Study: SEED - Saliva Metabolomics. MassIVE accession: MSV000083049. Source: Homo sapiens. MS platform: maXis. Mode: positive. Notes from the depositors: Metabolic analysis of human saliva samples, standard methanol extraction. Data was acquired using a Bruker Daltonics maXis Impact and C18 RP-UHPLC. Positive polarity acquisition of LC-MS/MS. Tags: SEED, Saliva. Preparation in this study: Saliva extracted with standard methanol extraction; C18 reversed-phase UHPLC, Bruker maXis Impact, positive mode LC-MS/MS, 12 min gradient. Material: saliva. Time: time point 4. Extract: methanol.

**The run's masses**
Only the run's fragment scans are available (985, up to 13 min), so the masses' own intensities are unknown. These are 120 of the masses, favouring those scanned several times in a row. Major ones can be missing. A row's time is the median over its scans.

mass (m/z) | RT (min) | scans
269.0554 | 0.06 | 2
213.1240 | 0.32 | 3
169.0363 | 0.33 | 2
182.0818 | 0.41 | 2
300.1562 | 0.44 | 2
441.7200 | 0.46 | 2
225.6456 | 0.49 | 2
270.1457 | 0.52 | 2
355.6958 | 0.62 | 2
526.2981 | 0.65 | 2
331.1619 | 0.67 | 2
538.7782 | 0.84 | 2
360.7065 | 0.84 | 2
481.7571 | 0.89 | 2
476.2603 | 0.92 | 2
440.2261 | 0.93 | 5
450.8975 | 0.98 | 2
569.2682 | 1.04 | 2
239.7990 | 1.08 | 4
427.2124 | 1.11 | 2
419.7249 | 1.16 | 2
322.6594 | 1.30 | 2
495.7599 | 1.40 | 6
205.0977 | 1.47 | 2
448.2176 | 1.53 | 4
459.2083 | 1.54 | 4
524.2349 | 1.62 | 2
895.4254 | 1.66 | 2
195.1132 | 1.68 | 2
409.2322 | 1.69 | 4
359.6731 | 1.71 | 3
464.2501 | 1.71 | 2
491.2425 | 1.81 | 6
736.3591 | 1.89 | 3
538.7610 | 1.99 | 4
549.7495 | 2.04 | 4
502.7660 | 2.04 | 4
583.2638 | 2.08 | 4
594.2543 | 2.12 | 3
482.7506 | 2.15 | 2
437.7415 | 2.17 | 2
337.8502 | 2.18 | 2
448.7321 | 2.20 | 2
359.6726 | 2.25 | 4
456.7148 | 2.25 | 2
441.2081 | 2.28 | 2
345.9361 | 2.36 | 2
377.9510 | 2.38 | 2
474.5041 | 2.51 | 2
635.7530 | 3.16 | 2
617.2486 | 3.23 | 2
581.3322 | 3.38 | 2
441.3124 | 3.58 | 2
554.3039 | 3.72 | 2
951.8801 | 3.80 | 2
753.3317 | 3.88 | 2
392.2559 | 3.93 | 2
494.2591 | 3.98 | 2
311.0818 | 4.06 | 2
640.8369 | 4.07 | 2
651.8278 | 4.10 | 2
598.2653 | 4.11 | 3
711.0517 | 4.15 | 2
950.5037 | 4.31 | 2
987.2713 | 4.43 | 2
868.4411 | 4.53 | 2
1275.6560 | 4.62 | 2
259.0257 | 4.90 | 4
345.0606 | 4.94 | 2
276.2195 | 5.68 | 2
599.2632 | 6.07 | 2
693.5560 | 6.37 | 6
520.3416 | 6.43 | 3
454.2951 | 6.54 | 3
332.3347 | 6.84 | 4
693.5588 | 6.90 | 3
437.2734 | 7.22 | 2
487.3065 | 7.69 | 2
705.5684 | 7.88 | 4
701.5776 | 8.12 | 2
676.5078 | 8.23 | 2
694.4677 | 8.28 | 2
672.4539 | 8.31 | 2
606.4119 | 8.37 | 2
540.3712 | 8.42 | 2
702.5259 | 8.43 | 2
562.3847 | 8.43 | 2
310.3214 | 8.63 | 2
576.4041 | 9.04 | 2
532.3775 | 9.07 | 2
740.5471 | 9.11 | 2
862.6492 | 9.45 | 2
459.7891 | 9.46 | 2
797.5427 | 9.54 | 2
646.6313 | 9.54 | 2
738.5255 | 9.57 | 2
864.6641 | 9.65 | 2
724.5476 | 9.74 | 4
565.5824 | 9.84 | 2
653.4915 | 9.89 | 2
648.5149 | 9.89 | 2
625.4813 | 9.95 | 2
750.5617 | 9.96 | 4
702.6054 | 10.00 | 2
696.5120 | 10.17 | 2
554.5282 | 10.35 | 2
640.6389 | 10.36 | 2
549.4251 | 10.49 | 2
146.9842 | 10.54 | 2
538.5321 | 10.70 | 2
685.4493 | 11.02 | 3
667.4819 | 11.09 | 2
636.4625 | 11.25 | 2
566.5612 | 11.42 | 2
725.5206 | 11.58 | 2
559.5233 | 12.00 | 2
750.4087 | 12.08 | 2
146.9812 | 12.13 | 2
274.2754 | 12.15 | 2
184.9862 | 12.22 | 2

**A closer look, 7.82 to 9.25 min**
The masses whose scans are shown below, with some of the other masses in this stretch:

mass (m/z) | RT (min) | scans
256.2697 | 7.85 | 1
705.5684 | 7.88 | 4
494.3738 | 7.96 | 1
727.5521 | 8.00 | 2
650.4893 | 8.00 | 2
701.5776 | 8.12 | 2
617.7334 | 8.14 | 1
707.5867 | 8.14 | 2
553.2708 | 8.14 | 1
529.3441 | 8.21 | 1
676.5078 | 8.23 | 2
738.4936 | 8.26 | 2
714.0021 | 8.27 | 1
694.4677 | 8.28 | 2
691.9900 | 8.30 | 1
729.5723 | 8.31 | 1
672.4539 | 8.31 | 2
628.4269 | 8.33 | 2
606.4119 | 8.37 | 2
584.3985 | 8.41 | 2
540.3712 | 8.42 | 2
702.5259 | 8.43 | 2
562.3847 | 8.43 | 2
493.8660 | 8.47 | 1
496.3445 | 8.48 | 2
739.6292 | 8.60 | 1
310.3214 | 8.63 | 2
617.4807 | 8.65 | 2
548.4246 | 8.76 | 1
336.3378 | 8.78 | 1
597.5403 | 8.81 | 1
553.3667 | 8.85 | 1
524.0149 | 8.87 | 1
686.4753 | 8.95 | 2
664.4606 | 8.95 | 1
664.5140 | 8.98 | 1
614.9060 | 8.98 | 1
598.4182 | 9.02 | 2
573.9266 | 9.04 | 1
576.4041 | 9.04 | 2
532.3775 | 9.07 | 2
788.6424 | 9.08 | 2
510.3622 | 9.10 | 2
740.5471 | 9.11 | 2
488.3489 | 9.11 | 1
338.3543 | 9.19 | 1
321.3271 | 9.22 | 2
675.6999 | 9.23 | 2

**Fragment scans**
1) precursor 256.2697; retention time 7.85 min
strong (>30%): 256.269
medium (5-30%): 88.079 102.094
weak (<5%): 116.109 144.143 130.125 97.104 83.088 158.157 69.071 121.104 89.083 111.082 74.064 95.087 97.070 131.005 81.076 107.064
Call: Not annotated.

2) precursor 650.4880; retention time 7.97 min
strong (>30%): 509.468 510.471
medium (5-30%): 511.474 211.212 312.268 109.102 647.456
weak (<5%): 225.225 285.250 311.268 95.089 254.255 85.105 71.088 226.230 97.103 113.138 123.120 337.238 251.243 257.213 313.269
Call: Ion formula probably C32H69NNaO10+. This ion alone may not settle the call.

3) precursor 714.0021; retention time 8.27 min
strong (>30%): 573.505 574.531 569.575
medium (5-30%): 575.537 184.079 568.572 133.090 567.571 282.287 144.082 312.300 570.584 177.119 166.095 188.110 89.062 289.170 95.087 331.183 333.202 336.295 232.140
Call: Low-mass fragments fit 144.082 C10H10N+, 95.087 C7H11+.

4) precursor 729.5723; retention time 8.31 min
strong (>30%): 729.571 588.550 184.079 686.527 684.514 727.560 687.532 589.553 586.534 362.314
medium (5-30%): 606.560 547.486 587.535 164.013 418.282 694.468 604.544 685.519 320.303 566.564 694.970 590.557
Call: Precursor loses C2H7N to 684.514, C2H8NO4P to 588.550.

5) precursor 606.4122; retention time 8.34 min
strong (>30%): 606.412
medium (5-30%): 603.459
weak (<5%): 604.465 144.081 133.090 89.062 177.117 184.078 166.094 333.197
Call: Ion formula probably C29H62NNaO8P+. This ion alone may not settle the call.

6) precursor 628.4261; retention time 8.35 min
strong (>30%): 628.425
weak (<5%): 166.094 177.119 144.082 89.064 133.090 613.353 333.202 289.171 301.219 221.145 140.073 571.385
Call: Low-mass fragments fit 144.082 C10H10N+, 140.073 C7H10NO2+.

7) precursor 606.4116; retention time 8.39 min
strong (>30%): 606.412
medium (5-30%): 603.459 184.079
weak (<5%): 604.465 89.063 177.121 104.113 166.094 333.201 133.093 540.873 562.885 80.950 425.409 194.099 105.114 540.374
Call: Ion formula probably C29H62NNaO8P+. This ion alone may not settle the call.

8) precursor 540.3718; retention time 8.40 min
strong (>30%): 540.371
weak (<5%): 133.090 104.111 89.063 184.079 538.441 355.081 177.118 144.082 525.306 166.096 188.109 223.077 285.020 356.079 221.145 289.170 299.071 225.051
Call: Ion formula probably C26H55NO8P+. This scan alone may not settle the call.

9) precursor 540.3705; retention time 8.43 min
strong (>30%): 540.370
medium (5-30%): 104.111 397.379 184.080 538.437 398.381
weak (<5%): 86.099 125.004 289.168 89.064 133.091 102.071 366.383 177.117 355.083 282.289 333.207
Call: Ion formula probably C26H55NO8P+.

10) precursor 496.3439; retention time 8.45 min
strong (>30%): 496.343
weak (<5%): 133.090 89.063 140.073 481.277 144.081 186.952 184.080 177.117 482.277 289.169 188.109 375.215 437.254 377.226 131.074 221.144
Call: Ion formula probably C31H46NO4+. The call may need more than this one scan. Confidence 0.63.
Assigned peaks: m/z 140.073 C7H10NO2+; m/z 144.081 C10H10N+; m/z 188.109 C12H14NO+; m/z 496.343 C31H46NO4+ precursor

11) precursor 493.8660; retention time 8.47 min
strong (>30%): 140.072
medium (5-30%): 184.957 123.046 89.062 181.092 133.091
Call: Low-mass fragments fit 140.072 C7H10NO2+, 123.046 C7H7O2+.

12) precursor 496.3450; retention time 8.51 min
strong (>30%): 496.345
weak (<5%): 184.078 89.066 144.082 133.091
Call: Ion formula probably C26H51NNaO4S+. Confidence 0.55.
Assigned peaks: m/z 144.082 C10H10N+; m/z 496.345 C26H51NNaO4S+ precursor

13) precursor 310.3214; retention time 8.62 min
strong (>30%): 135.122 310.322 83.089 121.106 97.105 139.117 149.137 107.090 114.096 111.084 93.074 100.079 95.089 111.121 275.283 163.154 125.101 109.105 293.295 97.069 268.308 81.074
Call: Precursor loses NH3 to 293.295, H2O + NH3 to 275.283.

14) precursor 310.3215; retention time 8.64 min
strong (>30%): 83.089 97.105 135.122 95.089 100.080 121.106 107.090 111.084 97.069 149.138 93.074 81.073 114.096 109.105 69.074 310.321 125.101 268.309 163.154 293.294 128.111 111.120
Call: Precursor loses NH3 to 293.294, C2H2O to 268.309.

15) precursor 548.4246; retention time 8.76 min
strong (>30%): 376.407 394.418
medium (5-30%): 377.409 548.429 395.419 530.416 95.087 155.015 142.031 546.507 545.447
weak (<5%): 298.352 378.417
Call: Tentative formulas, best first: C33H59NO3P+, score 0.92. The first would be C33H58NO3P as [M+H]+. Precursor loses H2O to 530.416. Low-mass fragments fit 95.087 C7H11+.

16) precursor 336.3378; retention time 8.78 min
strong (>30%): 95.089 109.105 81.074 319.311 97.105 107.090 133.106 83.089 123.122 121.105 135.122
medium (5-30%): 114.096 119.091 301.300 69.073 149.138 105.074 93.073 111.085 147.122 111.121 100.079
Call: Precursor loses NH3 to 319.311, H2O + NH3 to 301.300.

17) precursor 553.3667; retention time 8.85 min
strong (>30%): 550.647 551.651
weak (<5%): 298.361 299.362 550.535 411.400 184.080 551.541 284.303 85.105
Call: Ion formula probably C29H55NaO6P+. This ion alone may not settle the call. Some main peaks are unassigned, so the spectrum may be mixed.

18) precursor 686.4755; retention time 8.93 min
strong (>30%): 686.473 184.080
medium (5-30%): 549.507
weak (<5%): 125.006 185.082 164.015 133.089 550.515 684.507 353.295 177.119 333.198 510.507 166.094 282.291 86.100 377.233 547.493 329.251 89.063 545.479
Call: Ion formula probably C35H70NNaO8P+. This scan alone may not settle the call.

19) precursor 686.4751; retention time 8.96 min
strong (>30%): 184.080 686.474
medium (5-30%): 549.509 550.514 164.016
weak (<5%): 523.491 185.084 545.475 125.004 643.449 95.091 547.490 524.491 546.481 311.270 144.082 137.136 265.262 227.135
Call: Ion formula C35H70NNaO8P+; adduct and structure open. This scan alone may not settle the call.

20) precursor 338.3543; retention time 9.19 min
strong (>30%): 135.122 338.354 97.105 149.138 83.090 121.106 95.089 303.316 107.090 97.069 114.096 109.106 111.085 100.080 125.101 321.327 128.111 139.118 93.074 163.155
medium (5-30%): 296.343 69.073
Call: Precursor loses NH3 to 321.327, H2O + NH3 to 303.316, C2H2O to 296.343.

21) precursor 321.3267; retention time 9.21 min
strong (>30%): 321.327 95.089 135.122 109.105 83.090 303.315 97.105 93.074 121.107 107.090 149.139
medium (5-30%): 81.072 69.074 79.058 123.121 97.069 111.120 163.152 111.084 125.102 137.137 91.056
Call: Precursor loses H2O to 303.315.

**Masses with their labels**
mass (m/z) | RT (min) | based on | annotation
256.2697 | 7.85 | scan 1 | unknown
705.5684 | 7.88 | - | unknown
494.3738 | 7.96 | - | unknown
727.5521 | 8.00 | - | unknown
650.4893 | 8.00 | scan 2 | tentatively C32H69NNaO10+
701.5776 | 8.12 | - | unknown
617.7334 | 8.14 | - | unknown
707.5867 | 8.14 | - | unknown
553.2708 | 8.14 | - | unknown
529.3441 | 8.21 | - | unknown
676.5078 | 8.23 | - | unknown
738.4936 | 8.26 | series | likely an ethoxylated polymer, in a series 44.026 Da apart in neutral mass
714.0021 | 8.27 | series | likely an ethoxylated polymer, in a series 44.026 Da apart in neutral mass
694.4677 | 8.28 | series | likely an ethoxylated polymer, in a series 44.026 Da apart in neutral mass
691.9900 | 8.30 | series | likely an ethoxylated polymer, in a series 44.026 Da apart in neutral mass
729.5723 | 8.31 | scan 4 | unknown
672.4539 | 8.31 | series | likely an ethoxylated polymer, in a series 44.026 Da apart in neutral mass
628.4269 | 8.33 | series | likely an ethoxylated polymer, in a series 44.026 Da apart in neutral mass
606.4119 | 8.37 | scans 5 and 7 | tentatively C29H62NNaO8P+, in a PEG-type series, so probably a contaminant
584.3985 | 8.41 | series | likely an ethoxylated polymer, in a series 44.026 Da apart in neutral mass
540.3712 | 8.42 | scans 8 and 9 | tentatively C26H55NO8P+, in a PEG-type series, so probably a contaminant
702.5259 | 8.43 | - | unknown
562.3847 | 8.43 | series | likely an ethoxylated polymer, in a series 44.026 Da apart in neutral mass
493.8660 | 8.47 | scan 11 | unknown
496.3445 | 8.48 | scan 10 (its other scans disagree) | tentatively C31H46NO4+, in a PEG-type series, so probably a contaminant
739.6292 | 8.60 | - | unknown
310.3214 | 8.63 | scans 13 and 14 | unknown
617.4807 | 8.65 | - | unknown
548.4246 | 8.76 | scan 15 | unknown
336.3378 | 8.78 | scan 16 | unknown
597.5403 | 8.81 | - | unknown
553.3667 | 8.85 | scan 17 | tentatively C29H55NaO6P+ (the spectrum may be mixed)
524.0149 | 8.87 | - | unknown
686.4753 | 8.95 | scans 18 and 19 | tentatively C35H70NNaO8P+, in a PEG-type series, so probably a contaminant
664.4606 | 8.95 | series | likely an ethoxylated polymer, in a series 44.026 Da apart in neutral mass
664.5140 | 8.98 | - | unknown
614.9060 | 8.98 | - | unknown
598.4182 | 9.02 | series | likely an ethoxylated polymer, in a series 44.026 Da apart in neutral mass
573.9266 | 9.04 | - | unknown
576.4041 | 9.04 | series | likely an ethoxylated polymer, in a series 44.026 Da apart in neutral mass
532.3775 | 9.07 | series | likely an ethoxylated polymer, in a series 44.026 Da apart in neutral mass
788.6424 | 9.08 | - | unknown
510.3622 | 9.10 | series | likely an ethoxylated polymer, in a series 44.026 Da apart in neutral mass
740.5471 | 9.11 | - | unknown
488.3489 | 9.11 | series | likely an ethoxylated polymer, in a series 44.026 Da apart in neutral mass
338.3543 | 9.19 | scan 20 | unknown
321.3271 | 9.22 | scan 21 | unknown
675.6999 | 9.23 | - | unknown